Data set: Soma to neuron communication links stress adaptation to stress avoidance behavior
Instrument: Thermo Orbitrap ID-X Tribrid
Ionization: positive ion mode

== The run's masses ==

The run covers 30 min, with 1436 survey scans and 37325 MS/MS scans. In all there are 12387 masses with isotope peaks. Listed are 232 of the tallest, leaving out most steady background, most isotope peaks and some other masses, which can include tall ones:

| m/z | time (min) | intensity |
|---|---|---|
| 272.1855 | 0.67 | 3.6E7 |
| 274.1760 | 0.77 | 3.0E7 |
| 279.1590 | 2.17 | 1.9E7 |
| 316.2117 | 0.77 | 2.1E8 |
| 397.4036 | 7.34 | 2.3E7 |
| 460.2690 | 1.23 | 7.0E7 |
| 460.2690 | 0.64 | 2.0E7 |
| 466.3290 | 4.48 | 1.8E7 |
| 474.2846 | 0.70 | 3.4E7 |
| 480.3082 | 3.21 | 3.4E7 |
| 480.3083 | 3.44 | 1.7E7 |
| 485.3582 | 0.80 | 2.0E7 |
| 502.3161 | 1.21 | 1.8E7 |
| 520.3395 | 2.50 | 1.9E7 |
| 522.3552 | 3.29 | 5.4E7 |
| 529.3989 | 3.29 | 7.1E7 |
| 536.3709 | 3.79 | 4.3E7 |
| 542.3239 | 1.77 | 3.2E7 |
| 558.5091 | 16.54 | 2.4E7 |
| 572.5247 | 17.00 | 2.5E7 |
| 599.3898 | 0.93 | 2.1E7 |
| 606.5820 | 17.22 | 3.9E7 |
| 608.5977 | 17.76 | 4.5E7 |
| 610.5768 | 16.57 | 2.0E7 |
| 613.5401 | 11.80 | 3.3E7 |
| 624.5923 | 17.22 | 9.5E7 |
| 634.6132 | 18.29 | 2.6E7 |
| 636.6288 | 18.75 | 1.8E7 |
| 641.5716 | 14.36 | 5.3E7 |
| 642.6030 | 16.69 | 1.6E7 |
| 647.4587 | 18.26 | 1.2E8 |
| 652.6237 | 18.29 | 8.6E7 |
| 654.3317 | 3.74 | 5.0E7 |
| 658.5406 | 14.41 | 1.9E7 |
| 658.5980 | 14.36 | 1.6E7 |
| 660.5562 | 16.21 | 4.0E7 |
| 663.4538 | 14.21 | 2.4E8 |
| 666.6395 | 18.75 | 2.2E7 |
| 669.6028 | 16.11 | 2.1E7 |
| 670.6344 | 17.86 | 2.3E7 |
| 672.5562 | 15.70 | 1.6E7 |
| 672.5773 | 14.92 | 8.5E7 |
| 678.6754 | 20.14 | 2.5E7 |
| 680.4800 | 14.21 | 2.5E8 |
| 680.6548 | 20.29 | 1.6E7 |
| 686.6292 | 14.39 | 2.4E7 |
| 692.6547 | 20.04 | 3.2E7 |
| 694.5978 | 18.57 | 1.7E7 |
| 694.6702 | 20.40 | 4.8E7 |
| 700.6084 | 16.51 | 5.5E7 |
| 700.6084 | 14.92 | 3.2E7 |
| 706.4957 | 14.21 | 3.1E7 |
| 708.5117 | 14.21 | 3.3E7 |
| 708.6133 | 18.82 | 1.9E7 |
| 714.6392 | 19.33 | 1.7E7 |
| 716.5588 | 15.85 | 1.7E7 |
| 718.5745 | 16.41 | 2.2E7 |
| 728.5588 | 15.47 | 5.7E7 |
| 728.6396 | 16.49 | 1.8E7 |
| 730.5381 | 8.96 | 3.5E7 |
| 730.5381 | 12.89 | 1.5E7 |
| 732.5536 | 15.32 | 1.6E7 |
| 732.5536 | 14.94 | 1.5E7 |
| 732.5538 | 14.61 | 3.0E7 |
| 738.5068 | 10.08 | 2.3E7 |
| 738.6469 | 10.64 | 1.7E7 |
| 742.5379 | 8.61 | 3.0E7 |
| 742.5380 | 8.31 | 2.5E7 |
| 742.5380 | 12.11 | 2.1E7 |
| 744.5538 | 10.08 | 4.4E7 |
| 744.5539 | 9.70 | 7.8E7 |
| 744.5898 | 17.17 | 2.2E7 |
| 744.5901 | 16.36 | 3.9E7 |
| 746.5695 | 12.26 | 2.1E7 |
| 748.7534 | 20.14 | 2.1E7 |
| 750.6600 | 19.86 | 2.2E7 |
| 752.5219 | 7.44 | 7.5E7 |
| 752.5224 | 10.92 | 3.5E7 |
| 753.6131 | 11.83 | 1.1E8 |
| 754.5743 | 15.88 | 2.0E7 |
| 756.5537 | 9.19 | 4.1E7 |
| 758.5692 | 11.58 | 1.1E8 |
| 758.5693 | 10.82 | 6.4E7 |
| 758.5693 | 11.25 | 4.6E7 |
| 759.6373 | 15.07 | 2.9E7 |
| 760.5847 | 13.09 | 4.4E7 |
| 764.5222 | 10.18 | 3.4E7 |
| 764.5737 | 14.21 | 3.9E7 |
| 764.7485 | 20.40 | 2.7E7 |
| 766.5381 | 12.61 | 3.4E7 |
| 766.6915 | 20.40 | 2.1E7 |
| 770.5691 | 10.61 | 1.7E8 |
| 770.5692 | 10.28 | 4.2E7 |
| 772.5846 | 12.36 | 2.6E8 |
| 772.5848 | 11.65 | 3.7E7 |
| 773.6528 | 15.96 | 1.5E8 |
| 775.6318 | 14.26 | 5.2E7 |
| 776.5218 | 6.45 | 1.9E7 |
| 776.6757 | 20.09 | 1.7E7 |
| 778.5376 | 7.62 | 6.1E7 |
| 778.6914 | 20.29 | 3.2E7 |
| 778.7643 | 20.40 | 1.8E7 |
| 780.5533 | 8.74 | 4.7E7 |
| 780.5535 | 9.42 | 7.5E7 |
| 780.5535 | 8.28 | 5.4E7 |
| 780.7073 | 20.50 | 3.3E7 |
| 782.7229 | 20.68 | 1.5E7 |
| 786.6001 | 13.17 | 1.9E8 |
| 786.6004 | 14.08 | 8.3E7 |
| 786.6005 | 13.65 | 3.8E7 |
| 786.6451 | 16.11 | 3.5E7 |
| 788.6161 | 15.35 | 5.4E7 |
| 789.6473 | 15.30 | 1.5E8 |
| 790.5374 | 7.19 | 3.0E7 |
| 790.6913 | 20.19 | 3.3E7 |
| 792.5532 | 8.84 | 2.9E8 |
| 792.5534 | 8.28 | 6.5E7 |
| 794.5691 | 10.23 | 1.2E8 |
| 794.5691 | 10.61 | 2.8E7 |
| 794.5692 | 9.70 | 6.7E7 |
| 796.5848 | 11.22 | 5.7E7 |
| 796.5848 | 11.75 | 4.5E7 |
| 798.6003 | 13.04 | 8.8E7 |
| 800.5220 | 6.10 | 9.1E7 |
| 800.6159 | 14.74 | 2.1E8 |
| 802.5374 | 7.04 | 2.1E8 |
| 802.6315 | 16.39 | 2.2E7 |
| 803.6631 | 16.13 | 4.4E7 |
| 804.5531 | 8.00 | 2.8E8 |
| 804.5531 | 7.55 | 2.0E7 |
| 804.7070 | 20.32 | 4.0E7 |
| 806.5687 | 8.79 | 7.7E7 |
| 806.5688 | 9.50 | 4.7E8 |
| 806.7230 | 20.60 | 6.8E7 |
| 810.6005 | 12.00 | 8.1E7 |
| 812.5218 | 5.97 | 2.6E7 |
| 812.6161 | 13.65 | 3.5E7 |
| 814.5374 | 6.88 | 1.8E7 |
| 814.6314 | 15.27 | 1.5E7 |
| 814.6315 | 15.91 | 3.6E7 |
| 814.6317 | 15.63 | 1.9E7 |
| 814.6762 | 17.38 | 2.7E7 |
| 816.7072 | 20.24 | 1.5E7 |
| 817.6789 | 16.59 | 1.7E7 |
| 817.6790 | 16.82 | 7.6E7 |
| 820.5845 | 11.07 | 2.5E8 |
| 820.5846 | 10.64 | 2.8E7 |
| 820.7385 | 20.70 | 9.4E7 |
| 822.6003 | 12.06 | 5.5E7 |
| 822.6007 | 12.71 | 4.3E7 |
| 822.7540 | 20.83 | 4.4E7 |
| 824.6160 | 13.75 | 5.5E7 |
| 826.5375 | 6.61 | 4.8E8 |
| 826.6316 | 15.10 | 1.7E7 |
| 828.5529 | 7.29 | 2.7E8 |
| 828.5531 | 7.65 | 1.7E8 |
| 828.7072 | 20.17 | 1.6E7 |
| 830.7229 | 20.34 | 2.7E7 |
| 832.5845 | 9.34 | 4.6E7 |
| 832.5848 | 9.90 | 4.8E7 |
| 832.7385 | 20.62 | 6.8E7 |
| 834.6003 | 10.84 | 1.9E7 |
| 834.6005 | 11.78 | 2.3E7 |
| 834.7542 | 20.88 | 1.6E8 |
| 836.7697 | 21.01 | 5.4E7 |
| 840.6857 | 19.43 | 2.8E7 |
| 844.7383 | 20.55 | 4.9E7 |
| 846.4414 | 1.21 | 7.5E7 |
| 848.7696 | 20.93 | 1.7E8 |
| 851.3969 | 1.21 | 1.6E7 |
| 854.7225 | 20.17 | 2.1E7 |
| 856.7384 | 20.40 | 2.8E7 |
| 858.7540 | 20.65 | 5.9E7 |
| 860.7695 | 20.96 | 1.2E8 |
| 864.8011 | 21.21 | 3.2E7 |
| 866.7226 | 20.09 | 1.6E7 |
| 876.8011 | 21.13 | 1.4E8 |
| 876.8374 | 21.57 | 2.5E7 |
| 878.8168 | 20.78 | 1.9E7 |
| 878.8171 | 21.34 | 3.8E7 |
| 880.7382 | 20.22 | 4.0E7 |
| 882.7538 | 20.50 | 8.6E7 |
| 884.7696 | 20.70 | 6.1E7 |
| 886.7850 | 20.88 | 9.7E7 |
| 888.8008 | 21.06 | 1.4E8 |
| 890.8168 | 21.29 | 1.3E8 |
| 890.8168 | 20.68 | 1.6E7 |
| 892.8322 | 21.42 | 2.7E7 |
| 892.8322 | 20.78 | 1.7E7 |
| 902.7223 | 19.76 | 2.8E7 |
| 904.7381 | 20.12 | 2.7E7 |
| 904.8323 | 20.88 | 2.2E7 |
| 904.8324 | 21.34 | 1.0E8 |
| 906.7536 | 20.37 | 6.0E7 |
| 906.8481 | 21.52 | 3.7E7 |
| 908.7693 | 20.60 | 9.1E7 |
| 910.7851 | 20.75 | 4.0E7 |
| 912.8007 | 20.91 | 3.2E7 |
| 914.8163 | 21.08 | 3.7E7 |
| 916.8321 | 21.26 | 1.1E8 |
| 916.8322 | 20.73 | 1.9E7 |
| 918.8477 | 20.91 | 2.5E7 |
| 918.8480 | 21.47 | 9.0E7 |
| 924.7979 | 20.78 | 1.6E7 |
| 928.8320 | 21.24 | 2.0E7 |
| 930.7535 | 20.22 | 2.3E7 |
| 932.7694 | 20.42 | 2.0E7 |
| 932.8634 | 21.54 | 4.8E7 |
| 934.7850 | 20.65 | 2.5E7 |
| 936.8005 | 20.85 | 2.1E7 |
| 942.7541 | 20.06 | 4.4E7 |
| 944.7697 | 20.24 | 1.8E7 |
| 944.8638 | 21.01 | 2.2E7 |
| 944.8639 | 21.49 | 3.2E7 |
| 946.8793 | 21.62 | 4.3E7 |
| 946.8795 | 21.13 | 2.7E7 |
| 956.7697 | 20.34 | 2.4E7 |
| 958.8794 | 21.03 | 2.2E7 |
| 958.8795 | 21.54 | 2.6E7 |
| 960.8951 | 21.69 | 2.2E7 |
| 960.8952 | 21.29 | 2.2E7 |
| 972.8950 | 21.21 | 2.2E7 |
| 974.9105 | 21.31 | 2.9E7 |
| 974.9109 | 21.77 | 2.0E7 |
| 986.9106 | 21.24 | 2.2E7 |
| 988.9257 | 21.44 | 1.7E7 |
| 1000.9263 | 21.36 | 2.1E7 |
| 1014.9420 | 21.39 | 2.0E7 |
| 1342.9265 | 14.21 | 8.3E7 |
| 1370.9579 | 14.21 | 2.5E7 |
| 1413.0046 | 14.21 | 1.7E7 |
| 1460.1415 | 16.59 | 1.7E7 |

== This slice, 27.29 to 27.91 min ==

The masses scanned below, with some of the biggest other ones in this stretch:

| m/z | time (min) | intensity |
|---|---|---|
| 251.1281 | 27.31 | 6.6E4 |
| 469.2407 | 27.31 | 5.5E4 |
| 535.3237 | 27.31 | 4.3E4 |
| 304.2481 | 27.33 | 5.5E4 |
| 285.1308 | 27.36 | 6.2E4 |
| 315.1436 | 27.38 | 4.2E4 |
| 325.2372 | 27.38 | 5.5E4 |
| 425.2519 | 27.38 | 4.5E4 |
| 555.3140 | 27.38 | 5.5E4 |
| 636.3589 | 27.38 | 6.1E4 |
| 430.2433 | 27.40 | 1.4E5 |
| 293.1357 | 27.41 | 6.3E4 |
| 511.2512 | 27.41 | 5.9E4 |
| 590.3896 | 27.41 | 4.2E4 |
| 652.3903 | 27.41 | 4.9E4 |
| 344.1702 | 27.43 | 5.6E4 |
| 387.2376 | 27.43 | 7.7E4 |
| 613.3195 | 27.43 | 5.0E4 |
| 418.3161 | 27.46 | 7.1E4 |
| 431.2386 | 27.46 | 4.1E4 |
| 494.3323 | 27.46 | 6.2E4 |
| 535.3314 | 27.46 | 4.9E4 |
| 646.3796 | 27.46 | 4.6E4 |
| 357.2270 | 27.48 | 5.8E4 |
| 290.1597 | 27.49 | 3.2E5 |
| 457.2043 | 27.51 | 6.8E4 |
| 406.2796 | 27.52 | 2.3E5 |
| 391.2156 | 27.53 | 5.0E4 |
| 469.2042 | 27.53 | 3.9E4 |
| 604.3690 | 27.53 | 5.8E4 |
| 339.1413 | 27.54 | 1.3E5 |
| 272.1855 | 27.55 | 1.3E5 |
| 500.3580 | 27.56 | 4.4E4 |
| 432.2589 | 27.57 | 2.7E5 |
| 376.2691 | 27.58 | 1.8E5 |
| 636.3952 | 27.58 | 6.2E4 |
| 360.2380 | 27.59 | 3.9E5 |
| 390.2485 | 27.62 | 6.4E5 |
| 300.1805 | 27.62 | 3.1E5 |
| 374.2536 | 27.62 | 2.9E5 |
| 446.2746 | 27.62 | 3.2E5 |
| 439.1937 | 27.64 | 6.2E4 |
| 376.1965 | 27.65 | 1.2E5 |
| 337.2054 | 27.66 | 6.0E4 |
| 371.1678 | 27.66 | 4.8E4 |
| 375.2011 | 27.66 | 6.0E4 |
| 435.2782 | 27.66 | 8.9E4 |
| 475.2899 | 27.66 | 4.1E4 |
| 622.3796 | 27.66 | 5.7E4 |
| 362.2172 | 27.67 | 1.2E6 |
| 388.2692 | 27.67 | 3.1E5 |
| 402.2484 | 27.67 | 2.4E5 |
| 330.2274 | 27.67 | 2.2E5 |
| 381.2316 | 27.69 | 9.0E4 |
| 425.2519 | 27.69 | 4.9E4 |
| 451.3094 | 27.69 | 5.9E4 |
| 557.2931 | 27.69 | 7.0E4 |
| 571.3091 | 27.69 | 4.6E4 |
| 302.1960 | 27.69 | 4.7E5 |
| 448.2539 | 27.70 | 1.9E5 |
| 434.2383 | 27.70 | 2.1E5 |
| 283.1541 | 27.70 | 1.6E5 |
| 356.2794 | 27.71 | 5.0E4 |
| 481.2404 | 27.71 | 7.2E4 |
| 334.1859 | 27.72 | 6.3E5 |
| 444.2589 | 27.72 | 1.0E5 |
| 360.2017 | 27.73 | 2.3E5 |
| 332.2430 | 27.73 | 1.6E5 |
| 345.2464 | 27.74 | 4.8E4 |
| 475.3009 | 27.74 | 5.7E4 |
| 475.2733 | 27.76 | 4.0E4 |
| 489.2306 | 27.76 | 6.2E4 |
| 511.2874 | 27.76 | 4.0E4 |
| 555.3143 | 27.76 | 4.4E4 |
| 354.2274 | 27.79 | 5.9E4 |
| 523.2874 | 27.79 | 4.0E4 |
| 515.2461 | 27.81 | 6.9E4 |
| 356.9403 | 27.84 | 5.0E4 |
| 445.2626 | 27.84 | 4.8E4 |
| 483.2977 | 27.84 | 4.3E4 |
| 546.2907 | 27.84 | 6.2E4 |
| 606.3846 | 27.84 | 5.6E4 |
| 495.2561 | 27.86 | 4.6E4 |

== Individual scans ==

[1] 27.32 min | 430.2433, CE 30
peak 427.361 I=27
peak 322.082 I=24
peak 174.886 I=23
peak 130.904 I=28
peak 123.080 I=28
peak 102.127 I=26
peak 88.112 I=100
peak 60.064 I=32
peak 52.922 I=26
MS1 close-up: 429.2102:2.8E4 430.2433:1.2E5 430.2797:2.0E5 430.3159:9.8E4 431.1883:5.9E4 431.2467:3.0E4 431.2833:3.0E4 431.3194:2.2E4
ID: Fragments with one fitting formula: 123.080 C8H11O+, 102.127 C6H16N+, 88.112 C5H14N+. The spectrum may be mixed.

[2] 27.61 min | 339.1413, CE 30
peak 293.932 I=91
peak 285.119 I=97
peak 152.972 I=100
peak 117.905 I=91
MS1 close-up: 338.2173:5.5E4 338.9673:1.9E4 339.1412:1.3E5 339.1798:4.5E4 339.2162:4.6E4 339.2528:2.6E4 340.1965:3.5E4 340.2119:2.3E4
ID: Ion formula C15H24NaO7+; adduct and structure open. This ion alone may not settle the call. Much of the strong signal is not assigned to this ion. The spectrum may be mixed.

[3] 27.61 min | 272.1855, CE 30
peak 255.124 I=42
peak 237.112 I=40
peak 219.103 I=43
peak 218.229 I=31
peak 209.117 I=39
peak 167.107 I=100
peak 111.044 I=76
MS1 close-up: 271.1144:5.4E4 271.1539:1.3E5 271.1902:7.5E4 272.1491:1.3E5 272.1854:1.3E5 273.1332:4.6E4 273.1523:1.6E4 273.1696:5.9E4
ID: Ion formula C14H26NO4+; adduct and structure open. A better scan would help confirm this. Estimated probability 0.92. The spectrum may be mixed.
Fragment ions:
m/z 209.117 C12H17O3+
m/z 167.107 C10H15O2+
m/z 111.044 C6H7O2+

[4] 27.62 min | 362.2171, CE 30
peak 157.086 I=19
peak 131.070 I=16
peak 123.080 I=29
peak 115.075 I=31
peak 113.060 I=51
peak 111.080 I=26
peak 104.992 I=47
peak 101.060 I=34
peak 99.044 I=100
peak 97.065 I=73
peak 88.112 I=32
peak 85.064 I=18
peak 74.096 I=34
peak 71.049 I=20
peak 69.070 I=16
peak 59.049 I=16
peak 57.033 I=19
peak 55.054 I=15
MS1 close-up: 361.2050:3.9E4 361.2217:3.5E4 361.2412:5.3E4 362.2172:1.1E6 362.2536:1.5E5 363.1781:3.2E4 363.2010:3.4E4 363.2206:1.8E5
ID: Ion formula probably C17H32NO7+. Estimated probability 0.59.
Fragment ions:
m/z 157.086 C8H13O3+
m/z 131.070 C6H11O3+
m/z 123.080 C8H11O+
m/z 115.075 C6H11O2+
m/z 113.060 C6H9O2+
m/z 111.080 C7H11O+
m/z 101.060 C5H9O2+
m/z 99.044 C5H7O2+
m/z 97.065 C6H9O+
m/z 85.064 C5H9O+
m/z 71.049 C4H7O+
m/z 69.070 C5H9+
m/z 59.049 C3H7O+
m/z 57.033 C3H5O+
m/z 55.054 C4H7+

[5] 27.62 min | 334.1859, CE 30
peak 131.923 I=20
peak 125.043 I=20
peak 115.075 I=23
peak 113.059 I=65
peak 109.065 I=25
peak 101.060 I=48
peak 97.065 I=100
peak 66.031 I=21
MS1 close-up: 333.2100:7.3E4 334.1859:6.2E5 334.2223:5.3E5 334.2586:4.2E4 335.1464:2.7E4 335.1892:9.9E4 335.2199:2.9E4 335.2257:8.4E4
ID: Likely formula C15H24O7 ([M+NH4]+, ion C15H28NO7+). Estimated probability 0.77. The spectrum may be mixed.
Fragment ions:
m/z 125.043 C3H9O5+
m/z 115.075 C6H11O2+
m/z 113.059 C6H9O2+
m/z 109.065 C7H9O+
m/z 101.060 C5H9O2+
m/z 97.065 C6H9O+

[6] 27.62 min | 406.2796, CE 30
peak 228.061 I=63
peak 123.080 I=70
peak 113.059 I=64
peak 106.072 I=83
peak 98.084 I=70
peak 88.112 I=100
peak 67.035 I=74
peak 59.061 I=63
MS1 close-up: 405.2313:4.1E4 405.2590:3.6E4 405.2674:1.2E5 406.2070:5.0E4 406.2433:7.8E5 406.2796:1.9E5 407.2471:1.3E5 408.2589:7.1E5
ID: Ion formula probably C20H40NO7+. A better scan would help confirm this. Much of the strong signal is not assigned to this ion. The spectrum may be mixed.

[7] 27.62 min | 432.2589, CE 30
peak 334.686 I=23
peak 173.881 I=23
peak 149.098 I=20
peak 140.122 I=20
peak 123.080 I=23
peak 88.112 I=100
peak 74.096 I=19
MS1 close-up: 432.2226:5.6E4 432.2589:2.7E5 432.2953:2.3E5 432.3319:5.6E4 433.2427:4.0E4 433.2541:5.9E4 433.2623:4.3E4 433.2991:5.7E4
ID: Ion formula probably C21H38NO8+. A better scan would help confirm this. Estimated probability 0.79. The spectrum may be mixed.
Fragment ions:
m/z 123.080 C8H11O+
m/z 88.112 C5H14N+
m/z 74.096 C4H12N+

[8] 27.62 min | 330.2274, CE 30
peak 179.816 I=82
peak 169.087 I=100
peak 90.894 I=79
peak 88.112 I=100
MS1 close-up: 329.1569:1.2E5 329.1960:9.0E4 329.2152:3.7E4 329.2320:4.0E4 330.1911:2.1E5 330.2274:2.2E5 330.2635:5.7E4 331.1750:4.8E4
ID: Ion formula probably C17H32NO5+. The spectrum may be mixed.

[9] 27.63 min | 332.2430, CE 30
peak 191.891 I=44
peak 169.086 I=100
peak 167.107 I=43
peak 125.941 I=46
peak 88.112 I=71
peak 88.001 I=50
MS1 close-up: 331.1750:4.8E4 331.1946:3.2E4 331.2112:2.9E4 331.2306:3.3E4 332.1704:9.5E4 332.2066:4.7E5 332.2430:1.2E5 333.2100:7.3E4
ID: Ion formula probably C17H34NO5+. Estimated probability 0.65. The spectrum may be mixed.
Fragment ions:
m/z 169.086 C9H13O3+
m/z 167.107 C10H15O2+
m/z 88.112 C5H14N+

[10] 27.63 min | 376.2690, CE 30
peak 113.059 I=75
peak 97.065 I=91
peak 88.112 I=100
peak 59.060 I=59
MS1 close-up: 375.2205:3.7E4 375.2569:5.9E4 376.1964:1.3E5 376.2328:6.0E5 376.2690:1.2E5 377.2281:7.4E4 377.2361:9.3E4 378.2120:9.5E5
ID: Ion formula probably C19H38NO6+. A better scan would help confirm this. Estimated probability 0.88. The spectrum may be mixed.
Fragment ions:
m/z 113.059 C6H9O2+
m/z 97.065 C6H9O+
m/z 88.112 C5H14N+

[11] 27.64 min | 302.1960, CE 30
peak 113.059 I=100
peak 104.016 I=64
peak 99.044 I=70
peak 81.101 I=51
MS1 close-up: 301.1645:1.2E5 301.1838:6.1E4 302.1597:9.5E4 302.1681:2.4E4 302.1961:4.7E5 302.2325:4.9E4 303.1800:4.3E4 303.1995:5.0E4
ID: Ion formula probably C15H28NO5+. Estimated probability 0.70.
Fragment ions:
m/z 113.059 C6H9O2+
m/z 99.044 C5H7O2+

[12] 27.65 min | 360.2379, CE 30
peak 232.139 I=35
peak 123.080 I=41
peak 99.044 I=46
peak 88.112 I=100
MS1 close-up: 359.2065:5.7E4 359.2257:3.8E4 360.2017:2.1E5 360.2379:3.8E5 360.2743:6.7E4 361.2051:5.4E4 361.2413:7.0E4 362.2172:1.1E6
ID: Ion formula probably C18H34NO6+. A better scan would help confirm this. Estimated probability 0.87.
Fragment ions:
m/z 123.080 C8H11O+
m/z 99.044 C5H7O2+
m/z 88.112 C5H14N+

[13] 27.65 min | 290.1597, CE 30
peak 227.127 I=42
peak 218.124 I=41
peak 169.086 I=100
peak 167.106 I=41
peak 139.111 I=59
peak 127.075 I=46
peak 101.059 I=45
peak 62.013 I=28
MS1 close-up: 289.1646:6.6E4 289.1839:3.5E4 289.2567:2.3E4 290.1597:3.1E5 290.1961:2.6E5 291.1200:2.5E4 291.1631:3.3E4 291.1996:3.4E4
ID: Likely formula C13H20O6 ([M+NH4]+, ion C13H24NO6+). Estimated probability 0.82. The spectrum may be mixed.
Fragment ions:
m/z 227.127 C12H19O4+ (loss of CH5NO2)
m/z 169.086 C9H13O3+
m/z 167.106 C10H15O2+
m/z 139.111 C9H15O+
m/z 127.075 C7H11O2+
m/z 101.059 C5H9O2+

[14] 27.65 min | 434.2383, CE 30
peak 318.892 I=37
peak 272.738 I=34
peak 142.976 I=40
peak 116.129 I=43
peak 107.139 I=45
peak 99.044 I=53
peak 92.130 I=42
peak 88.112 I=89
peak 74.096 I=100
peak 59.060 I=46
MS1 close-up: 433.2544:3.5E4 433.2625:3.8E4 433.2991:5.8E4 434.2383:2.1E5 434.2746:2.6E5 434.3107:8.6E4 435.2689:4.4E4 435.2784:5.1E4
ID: Ion formula probably C20H36NO9+. A better scan would help confirm this. Much of the strong signal is not assigned to this ion. The spectrum may be mixed.

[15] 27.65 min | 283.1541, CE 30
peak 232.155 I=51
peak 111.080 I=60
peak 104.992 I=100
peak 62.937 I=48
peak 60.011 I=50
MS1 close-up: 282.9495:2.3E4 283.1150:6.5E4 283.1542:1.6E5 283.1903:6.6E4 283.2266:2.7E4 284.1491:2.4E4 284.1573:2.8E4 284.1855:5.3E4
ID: Ion formula C15H23O5+; adduct and structure open. Possibly formed in the source. Much of the strong signal is not assigned to this ion. The spectrum may be mixed.

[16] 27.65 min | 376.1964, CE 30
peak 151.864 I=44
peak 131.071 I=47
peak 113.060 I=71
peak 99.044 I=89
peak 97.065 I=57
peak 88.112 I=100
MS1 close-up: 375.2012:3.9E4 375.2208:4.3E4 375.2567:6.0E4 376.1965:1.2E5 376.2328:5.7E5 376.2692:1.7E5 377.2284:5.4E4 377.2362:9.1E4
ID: Ion formula probably C17H30NO8+. Estimated probability 0.57. The spectrum may be mixed.
Fragment ions:
m/z 131.071 C6H11O3+
m/z 113.060 C6H9O2+
m/z 99.044 C5H7O2+
m/z 97.065 C6H9O+
m/z 88.112 C5H14N+

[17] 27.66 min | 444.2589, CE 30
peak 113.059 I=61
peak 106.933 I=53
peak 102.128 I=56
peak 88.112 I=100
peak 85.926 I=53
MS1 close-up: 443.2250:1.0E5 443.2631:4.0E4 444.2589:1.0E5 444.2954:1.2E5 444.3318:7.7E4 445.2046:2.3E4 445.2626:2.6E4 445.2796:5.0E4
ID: Ion formula probably C22H38NO8+. Estimated probability 0.54. The spectrum may be mixed.
Fragment ions:
m/z 113.059 C6H9O2+
m/z 102.128 C6H16N+
m/z 88.112 C5H14N+

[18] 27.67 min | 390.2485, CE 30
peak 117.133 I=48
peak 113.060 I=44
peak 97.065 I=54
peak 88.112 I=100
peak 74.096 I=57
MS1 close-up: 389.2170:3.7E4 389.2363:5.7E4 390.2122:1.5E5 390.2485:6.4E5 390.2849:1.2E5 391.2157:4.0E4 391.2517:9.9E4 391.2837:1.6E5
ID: Ion formula probably C19H36NO7+. Estimated probability 0.90.
Fragment ions:
m/z 113.060 C6H9O2+
m/z 97.065 C6H9O+
m/z 88.112 C5H14N+
m/z 74.096 C4H12N+

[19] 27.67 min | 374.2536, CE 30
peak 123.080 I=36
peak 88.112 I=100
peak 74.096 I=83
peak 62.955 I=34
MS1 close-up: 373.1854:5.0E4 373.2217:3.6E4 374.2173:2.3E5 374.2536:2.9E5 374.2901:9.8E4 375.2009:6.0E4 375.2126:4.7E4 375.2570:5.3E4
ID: Ion formula probably C19H36NO6+. Estimated probability 0.86. The spectrum may be mixed.
Fragment ions:
m/z 123.080 C8H11O+
m/z 88.112 C5H14N+
m/z 74.096 C4H12N+

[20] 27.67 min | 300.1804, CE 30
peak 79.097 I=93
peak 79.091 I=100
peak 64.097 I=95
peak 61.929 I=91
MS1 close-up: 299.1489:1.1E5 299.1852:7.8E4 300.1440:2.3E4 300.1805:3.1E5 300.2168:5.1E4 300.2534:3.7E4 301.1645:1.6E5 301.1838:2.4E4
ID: Ion formula probably C15H26NO5+. A better scan would help confirm this. Much of the strong signal is not assigned to this ion.

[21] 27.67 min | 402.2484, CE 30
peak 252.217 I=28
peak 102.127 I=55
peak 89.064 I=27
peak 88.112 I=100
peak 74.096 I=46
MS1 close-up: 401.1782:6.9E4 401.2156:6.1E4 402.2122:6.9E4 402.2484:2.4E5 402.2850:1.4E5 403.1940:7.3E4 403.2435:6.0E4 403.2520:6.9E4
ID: Ion formula probably C20H36NO7+. A better scan would help confirm this. Estimated probability 0.71. The spectrum may be mixed.
Fragment ions:
m/z 102.127 C6H16N+
m/z 88.112 C5H14N+
m/z 74.096 C4H12N+

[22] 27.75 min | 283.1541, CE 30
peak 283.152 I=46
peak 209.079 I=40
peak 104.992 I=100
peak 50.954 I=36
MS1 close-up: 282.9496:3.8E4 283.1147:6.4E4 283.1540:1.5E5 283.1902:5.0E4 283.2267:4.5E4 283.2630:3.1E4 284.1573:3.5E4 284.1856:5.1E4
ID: Ion formula probably C15H23O5+. This ion alone may not settle the call. Much of the strong signal is not assigned to this ion. The spectrum may be mixed.

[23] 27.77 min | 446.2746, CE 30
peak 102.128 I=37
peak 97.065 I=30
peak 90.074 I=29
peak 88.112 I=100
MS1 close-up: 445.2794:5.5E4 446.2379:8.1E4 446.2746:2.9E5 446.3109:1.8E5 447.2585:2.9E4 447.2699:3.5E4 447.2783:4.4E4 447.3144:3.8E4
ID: Ion formula probably C22H40NO8+. This ion alone may not settle the call. Estimated probability 0.72. The spectrum may be mixed.
Fragment ions:
m/z 102.128 C6H16N+
m/z 97.065 C6H9O+
m/z 88.112 C5H14N+

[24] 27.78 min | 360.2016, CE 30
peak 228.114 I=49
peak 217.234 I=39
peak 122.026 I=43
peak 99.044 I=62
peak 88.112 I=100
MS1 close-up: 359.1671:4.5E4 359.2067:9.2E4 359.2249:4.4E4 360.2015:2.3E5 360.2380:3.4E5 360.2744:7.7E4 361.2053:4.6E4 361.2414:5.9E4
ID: Ion formula probably C17H30NO7+. A better scan would help confirm this. Estimated probability 0.83. The spectrum may be mixed.
Fragment ions:
m/z 228.114 C15H16O2+•
m/z 99.044 C5H7O2+
m/z 88.112 C5H14N+

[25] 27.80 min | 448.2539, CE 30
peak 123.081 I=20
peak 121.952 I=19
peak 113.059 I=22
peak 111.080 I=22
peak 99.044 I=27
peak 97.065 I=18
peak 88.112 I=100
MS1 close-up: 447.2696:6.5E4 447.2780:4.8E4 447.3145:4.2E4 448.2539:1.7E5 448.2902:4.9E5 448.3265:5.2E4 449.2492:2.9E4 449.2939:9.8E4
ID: Fragments with one fitting formula: 123.081 C8H11O+, 113.059 C6H9O2+, 111.080 C7H11O+, 99.044 C5H7O2+, 97.065 C6H9O+, 88.112 C5H14N+. The spectrum may be mixed.

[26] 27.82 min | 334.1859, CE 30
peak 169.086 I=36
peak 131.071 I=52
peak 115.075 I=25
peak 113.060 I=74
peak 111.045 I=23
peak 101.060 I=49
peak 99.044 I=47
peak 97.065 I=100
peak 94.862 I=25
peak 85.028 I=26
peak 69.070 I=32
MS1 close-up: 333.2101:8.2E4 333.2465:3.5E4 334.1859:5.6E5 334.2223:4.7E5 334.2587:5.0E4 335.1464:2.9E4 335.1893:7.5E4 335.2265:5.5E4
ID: Likely formula C15H24O7 ([M+NH4]+, ion C15H28NO7+). Estimated probability 0.78.
Fragment ions:
m/z 169.086 C9H13O3+
m/z 131.071 C6H11O3+
m/z 115.075 C6H11O2+
m/z 113.060 C6H9O2+
m/z 101.060 C5H9O2+
m/z 99.044 C5H7O2+
m/z 97.065 C6H9O+
m/z 85.028 C4H5O2+
m/z 69.070 C5H9+

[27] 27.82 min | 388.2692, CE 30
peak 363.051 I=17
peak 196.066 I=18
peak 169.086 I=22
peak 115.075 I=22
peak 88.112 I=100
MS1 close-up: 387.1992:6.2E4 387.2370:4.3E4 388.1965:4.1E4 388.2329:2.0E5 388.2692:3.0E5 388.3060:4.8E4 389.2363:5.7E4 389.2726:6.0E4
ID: Ion formula probably C20H38NO6+. Estimated probability 0.70. The spectrum may be mixed.
Fragment ions:
m/z 169.086 C9H13O3+
m/z 115.075 C6H11O2+
m/z 88.112 C5H14N+

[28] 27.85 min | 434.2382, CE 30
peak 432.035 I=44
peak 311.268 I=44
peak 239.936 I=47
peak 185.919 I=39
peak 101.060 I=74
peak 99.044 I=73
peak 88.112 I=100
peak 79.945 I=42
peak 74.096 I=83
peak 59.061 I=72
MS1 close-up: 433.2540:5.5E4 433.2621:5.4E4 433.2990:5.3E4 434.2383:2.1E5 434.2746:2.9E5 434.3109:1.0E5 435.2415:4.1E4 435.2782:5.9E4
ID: Ion formula probably C20H36NO9+. A better scan would help confirm this. Estimated probability 0.80. The spectrum may be mixed.
Fragment ions:
m/z 101.060 C5H9O2+
m/z 99.044 C5H7O2+
m/z 88.112 C5H14N+
m/z 74.096 C4H12N+

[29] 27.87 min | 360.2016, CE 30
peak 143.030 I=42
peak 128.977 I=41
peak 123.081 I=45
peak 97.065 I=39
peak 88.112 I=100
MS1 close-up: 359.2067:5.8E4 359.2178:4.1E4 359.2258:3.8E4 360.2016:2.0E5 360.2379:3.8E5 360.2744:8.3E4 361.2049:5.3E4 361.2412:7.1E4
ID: Ion formula probably C17H30NO7+. A better scan would help confirm this. Estimated probability 0.83. The spectrum may be mixed.
Fragment ions:
m/z 123.081 C8H11O+
m/z 97.065 C6H9O+
m/z 88.112 C5H14N+

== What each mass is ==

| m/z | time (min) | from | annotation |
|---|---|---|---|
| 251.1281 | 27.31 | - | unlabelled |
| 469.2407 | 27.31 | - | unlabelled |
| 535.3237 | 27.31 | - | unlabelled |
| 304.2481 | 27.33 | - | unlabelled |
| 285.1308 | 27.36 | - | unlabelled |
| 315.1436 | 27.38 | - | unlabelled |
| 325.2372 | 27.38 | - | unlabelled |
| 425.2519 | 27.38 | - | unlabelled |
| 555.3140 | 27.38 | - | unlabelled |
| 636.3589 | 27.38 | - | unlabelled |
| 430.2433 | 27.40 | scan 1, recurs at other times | unlabelled (perhaps background, or a peak's tail) |
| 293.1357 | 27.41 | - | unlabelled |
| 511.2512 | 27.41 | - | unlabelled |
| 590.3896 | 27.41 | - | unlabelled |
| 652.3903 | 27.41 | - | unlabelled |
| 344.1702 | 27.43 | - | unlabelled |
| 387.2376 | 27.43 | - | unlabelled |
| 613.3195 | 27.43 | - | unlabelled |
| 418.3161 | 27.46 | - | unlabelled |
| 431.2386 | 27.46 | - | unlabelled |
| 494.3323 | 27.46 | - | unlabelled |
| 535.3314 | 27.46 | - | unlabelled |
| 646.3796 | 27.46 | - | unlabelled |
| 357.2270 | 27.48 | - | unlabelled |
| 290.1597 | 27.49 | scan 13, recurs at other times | probably C13H20O6 [M+NH4]+ (the spectrum may be mixed) (perhaps background, or a peak's tail) |
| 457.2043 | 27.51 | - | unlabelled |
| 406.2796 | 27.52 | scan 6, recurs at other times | tentatively C20H40NO7+ (the spectrum may be mixed) (perhaps background, or a peak's tail) |
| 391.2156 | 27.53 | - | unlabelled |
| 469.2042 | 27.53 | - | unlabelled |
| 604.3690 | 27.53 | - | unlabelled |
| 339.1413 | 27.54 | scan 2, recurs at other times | probably C15H24NaO7+ (the spectrum may be mixed) (perhaps background, or a peak's tail) |
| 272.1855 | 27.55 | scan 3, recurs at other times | probably C14H26NO4+ (the spectrum may be mixed) (perhaps background, or a peak's tail) |
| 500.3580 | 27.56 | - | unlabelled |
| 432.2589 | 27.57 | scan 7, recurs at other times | tentatively C21H38NO8+ (the spectrum may be mixed) (perhaps background, or a peak's tail) |
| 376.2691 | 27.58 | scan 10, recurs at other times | tentatively C19H38NO6+ (the spectrum may be mixed) (perhaps background, or a peak's tail) |
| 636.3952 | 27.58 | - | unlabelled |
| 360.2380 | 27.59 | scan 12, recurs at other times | tentatively C18H34NO6+ (perhaps background, or a peak's tail) |
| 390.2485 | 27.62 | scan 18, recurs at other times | tentatively C19H36NO7+ (perhaps background, or a peak's tail) |
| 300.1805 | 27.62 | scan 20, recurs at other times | tentatively C15H26NO5+ (the spectrum may be mixed) (perhaps background, or a peak's tail) |
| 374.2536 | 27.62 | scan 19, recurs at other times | tentatively C19H36NO6+ (the spectrum may be mixed) (perhaps background, or a peak's tail) |
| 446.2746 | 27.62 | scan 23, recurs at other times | tentatively C22H40NO8+ (the spectrum may be mixed) (perhaps background, or a peak's tail) |
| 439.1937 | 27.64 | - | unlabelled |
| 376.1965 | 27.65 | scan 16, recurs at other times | tentatively C17H30NO8+ (the spectrum may be mixed) (perhaps background, or a peak's tail) |
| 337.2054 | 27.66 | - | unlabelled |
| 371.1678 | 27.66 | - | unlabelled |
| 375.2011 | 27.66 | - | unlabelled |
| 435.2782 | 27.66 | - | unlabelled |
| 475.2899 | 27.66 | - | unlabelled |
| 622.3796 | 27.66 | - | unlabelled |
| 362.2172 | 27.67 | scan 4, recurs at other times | tentatively C17H32NO7+ (perhaps background, or a peak's tail) |
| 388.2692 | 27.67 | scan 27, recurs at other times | tentatively C20H38NO6+ (the spectrum may be mixed) (perhaps background, or a peak's tail) |
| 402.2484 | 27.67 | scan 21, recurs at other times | tentatively C20H36NO7+ (the spectrum may be mixed) (perhaps background, or a peak's tail) |
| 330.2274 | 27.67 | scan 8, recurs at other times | tentatively C17H32NO5+ (the spectrum may be mixed) (perhaps background, or a peak's tail) |
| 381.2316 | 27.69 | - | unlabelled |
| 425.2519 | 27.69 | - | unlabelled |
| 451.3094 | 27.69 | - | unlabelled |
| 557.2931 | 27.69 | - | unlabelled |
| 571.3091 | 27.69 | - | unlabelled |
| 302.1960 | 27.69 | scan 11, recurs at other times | tentatively C15H28NO5+ (perhaps background, or a peak's tail) |
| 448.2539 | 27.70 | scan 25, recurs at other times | unlabelled (perhaps background, or a peak's tail) |
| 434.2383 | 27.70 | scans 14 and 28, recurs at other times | tentatively C20H36NO9+ (the spectrum may be mixed) (perhaps background, or a peak's tail) |
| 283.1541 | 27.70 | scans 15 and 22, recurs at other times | probably C15H23O5+ (the spectrum may be mixed) (perhaps background, or a peak's tail) |
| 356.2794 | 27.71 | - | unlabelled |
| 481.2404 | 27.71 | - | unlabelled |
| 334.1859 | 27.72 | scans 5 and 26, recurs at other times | probably C15H24O7 [M+NH4]+ (the spectrum may be mixed) (perhaps background, or a peak's tail) |
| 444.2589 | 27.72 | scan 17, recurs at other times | tentatively C22H38NO8+ (the spectrum may be mixed) (perhaps background, or a peak's tail) |
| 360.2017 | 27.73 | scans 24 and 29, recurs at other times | tentatively C17H30NO7+ (the spectrum may be mixed) (perhaps background, or a peak's tail) |
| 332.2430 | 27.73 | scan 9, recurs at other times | tentatively C17H34NO5+ (the spectrum may be mixed) (perhaps background, or a peak's tail) |
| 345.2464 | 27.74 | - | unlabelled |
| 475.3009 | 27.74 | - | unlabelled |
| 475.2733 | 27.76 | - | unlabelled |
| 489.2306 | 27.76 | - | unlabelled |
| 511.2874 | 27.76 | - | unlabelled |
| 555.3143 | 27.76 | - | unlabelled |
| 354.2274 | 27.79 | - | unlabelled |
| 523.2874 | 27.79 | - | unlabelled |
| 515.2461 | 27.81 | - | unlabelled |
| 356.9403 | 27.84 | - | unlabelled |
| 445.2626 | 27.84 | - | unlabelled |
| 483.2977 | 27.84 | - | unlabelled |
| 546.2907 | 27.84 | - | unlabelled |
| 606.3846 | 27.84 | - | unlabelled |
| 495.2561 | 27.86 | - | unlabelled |